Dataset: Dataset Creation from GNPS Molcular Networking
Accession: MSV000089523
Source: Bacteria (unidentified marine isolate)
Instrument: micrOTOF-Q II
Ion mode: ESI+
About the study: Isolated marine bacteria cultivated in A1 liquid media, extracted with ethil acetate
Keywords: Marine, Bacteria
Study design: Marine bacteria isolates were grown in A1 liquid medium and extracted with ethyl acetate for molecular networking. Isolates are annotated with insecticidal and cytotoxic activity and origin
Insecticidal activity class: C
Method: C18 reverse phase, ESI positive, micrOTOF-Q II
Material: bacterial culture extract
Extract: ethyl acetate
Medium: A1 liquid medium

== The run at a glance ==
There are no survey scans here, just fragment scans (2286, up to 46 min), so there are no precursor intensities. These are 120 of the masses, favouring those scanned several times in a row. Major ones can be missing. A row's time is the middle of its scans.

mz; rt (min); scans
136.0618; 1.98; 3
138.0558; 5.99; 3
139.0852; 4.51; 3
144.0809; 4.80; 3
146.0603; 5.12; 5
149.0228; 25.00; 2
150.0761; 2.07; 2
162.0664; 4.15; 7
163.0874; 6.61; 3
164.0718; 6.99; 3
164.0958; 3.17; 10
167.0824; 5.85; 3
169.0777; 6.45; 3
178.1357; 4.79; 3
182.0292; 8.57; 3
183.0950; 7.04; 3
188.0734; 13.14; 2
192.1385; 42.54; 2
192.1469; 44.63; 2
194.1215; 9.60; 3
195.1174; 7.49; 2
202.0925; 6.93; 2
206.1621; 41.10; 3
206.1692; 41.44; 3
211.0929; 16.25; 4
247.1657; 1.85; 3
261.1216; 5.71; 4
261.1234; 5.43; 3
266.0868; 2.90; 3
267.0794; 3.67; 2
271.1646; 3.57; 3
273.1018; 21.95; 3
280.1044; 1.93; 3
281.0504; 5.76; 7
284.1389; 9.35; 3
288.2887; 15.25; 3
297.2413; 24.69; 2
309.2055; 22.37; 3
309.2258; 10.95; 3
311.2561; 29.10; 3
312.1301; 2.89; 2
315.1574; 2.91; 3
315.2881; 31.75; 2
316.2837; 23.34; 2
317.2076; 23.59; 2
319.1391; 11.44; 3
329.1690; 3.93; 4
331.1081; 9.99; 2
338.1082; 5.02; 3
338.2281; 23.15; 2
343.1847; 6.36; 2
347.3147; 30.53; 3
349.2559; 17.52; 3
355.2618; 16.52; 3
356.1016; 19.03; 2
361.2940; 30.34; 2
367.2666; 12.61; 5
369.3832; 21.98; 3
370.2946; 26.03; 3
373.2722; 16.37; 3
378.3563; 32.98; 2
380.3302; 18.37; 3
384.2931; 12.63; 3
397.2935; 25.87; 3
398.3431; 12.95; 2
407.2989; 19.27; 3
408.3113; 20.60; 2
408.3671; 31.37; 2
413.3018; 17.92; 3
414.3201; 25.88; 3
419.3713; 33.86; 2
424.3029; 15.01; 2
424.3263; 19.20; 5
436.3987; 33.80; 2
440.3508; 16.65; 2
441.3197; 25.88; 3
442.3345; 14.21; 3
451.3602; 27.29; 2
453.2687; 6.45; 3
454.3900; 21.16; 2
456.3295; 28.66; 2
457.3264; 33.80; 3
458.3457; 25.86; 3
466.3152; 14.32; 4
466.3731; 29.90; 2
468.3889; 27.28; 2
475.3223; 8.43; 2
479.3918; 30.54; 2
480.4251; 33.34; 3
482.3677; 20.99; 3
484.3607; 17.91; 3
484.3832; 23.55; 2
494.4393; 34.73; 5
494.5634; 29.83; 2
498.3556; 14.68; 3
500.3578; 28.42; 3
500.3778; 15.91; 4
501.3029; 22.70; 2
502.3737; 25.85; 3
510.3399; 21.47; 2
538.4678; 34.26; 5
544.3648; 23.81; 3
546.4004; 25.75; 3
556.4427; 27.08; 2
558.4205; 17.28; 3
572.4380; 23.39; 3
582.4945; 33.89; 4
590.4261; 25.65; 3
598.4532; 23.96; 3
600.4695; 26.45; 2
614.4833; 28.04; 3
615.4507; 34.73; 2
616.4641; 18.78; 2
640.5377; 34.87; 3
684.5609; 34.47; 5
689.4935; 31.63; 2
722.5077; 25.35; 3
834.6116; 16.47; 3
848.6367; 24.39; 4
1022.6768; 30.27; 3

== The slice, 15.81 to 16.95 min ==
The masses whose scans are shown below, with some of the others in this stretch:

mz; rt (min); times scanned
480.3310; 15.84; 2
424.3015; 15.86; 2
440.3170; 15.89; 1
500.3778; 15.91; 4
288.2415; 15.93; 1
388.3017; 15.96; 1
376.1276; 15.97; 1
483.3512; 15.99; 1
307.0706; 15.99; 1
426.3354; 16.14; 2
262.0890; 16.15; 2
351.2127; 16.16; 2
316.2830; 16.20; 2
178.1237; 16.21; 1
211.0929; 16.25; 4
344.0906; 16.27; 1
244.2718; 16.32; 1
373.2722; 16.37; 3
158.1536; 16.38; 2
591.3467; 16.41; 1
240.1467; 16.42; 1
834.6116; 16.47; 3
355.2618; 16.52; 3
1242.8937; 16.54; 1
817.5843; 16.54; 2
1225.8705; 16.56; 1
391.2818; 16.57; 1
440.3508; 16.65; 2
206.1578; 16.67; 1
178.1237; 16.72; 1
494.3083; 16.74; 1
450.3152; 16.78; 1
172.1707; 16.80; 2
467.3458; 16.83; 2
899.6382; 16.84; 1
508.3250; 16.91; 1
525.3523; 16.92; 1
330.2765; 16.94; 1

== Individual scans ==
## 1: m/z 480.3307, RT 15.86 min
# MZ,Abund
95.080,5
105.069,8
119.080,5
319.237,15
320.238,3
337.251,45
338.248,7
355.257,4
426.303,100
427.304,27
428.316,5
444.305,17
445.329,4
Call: Ion C27H46NO6+, likely [M+H]+ of C27H45NO6; structure open. (p = 0.96). Likely class: Steroids and steroid derivatives.
Peak assignments: m/z 105.069 C8H9+; m/z 319.237 C24H31+; m/z 337.251 C24H33O+; m/z 338.248 C16H36NO6+; m/z 426.303 C27H40NO3+; m/z 444.305 C27H42NO4+

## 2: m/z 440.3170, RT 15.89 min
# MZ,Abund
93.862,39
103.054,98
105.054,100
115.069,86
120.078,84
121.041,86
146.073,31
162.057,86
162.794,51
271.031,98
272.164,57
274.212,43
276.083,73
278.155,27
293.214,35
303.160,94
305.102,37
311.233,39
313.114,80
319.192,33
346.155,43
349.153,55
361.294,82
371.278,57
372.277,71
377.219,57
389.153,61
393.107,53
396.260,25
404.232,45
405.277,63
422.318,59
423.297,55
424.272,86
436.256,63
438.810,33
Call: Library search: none. Formula: undetermined. Mass differences fit H2O + NH3 to 405.277. Low-mass fragments fit 105.054 C4H9O3+.

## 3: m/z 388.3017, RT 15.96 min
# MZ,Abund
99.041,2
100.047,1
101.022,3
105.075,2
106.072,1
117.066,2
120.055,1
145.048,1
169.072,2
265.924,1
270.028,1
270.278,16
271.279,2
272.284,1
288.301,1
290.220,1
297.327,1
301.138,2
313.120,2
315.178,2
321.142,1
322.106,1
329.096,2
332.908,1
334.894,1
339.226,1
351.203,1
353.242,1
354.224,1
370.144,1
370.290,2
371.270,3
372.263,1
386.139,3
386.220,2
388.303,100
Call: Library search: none. Tentative formulas, best first: C21H42NO5+, score 0.31. Mass differences fit H2O to 370.290.

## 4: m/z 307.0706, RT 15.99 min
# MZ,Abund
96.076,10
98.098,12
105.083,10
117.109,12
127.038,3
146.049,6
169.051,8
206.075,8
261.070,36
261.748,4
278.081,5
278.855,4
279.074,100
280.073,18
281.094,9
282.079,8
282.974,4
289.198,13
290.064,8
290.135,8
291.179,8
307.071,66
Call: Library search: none. Formula: undetermined. Mass differences fit CO to 279.074. Low-mass fragments fit 98.098 C6H12N+.

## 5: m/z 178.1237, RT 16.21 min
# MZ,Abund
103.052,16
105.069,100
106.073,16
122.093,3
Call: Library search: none. Tentative formulas, best first: C11H16NO+, score 0.41.

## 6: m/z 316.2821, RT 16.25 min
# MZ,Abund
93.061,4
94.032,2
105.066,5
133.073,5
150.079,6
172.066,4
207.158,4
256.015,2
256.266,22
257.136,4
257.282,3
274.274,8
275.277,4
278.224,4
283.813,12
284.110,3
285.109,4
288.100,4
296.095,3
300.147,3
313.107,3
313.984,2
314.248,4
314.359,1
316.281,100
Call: Tentative composition C18H38NO3+. This scan alone may not settle the call.

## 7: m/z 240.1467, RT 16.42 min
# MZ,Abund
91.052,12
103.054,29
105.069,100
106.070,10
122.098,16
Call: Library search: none. Formula: undetermined. Low-mass fragments fit 122.098 C8H12N+.

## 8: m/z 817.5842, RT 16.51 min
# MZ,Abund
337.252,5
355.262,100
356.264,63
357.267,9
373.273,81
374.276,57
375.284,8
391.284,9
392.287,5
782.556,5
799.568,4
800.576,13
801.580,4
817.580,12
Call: The ion is C48H81O10+. (p = 1.00). Likely class: Steroids and steroid derivatives.
Peak assignments: m/z 337.252 C24H33O+; m/z 355.262 C24H35O2+; m/z 373.273 C24H37O3+; m/z 375.284 C24H39O3+; m/z 391.284 C24H39O4+; m/z 799.568 C48H79O9+; m/z 817.580 precursor

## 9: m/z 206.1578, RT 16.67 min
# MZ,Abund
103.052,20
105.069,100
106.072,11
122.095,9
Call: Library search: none. Tentative formulas, best first: C10H24NOS+, score 0.51. Top candidate: [M+H]+ of C10H23NOS.

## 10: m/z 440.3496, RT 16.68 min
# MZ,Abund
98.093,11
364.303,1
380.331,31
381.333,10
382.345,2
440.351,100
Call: Ion C29H46NO2+, likely [M+H]+ of C29H45NO2; structure open. (p = 0.98).
Peak assignments: m/z 380.331 C27H42N+; m/z 382.345 C27H44N+; m/z 440.351 precursor
Chance of each structure for C29H45NO2 [M+H]+: 0.10 CC(=O)OC1CCC2(C)C(=CCC3C2CCC2(C)C3CC3C2C(C)C2CCC(C)CN23)C1; 0.03 CC(=O)OC1CC2C3CC=C4CC=CCC4(C)C3CCC2(C)C1C(C)C1CCC(C)CN1 (in silico); 0.87 not listed

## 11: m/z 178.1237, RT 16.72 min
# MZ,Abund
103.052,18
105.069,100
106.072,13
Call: The ion is C11H16NO+. (p = 1.00). Likely class: Benzene and substituted derivatives.
Peak assignments: m/z 103.052 C8H7+; m/z 105.069 C8H9+

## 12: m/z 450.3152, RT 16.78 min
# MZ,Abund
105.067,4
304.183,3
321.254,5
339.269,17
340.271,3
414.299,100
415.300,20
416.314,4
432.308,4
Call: [M+H]+ of C26H43NO5: Glycoursodeoxycholic acid, CC(CCC(=O)NCC(=O)O)C1CCC2C3C(O)CC4CC(O)CCC4(C)C3CCC12C, or an isomer much like it. (p = 0.99). Likely class: Steroids and steroid derivatives.
Peak assignments: m/z 321.254 C24H33+; m/z 339.269 C24H35O+; m/z 414.299 C26H40NO3+; m/z 432.308 C26H42NO4+

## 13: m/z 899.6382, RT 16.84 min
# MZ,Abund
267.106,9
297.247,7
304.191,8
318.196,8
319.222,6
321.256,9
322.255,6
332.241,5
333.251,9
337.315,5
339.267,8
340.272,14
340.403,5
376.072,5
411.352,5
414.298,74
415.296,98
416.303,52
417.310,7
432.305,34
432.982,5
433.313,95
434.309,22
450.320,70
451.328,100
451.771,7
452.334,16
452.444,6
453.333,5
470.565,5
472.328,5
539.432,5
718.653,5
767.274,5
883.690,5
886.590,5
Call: The ion is C52H87N2O10+. (p = 1.00). Likely class: Steroids and steroid derivatives.
Peak assignments: m/z 267.106 C10H19O8+; m/z 304.191 C18H26NO3+; m/z 321.256 C24H33+; m/z 322.255 C16H36NO5+; m/z 332.241 C17H34NO5+; m/z 333.251 C20H33N2O2+; m/z 411.352 C24H47N2O3+; m/z 414.298 C26H40NO3+; m/z 434.309 C22H44NO7+; m/z 450.320 C26H44NO5+; m/z 452.444 C29H58NO2+; m/z 472.328 C25H46NO7+; m/z 539.432 C32H59O6+; m/z 718.653 C49H84NO2+

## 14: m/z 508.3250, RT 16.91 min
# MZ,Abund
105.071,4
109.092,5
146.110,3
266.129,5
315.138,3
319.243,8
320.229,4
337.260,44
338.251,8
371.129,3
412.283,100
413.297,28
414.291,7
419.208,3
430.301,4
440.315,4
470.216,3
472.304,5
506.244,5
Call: The ion is C28H46NO7+. Another ion of the same compound would help confirm this. (p = 0.94).
Peak assignments: m/z 319.243 C17H35O5+; m/z 338.251 C16H36NO6+; m/z 412.283 C26H38NO3+; m/z 472.304 C28H42NO5+

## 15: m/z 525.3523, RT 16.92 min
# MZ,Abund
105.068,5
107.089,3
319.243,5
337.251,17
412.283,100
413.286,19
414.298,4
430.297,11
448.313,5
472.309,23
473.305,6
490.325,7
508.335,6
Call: Ion C28H49N2O7+, likely [M+NH4]+ of C28H45NO7; structure open. (p = 0.85). Likely class: Steroids and steroid derivatives.
Peak assignments: m/z 105.068 C8H9+; m/z 319.243 C17H35O5+; m/z 412.283 C26H38NO3+; m/z 414.298 C26H40NO3+; m/z 430.297 C26H40NO4+; m/z 472.309 C28H42NO5+
Chance of each structure for C28H45NO7 [M+NH4]+: 0.09 CC(=O)OC1CCC2(C)C(C1)CC(O)C1C2CC(O)C2(C)C(C(C)CCC(=O)NCC(=O)O)CCC12 (in silico); 0.04 CC(=O)OC1CC2C(C(O)CC3CC(O)CCC32C)C2CCC(C(C)CCC(=O)NCC(=O)O)C12C (in silico); 0.04 CC(=O)OC1CC2CC(O)CCC2(C)C2CC(O)C3(C)C(C(C)CCC(=O)NCC(=O)O)CCC3C12 (in silico); 0.83 not listed

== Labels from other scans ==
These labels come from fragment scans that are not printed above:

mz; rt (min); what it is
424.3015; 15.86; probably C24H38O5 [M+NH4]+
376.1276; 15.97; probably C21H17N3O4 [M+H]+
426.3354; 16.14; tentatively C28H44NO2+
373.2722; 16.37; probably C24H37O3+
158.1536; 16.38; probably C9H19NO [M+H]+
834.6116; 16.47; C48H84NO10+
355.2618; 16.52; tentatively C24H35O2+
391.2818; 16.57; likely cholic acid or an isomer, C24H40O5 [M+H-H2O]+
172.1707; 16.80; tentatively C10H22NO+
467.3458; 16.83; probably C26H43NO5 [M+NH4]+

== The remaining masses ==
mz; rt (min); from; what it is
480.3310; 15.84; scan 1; probably C27H45NO6 [M+H]+
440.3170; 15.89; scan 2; unlabelled
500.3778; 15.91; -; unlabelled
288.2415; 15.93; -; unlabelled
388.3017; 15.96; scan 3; unlabelled
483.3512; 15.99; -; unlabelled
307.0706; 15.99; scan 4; unlabelled
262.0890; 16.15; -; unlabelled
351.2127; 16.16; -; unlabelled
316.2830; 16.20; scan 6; tentatively C18H38NO3+
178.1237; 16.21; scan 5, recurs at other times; unlabelled (perhaps background, or a peak's tail)
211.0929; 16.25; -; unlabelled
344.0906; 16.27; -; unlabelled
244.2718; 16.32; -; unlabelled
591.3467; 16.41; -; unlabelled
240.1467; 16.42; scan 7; unlabelled
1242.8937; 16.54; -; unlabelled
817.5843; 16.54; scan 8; C48H81O10+
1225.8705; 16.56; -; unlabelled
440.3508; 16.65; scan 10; probably C29H45NO2 [M+H]+
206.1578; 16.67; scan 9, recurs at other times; unlabelled (perhaps background, or a peak's tail)
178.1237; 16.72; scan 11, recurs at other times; C11H16NO+ (perhaps background, or a peak's tail)
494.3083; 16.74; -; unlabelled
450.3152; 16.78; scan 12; Glycoursodeoxycholic acid or an isomer, C26H43NO5 [M+H]+
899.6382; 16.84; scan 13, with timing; probably [2M+H]+ of the molecule that gives 467.3458 (C26H43NO5)
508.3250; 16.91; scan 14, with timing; probably [M+H]+ of the molecule that gives 525.3523 (C28H45NO7)
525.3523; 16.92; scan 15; probably C28H45NO7 [M+NH4]+
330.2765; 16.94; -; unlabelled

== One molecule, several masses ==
- At 16.83 min, 2 masses probably come from one molecule, C26H43NO5: 467.3458 [M+NH4]+ and 899.6382 [2M+H]+.
- At 16.92 min, 2 masses probably come from one molecule, C28H45NO7: 525.3523 [M+NH4]+ and 508.3250 [M+H]+.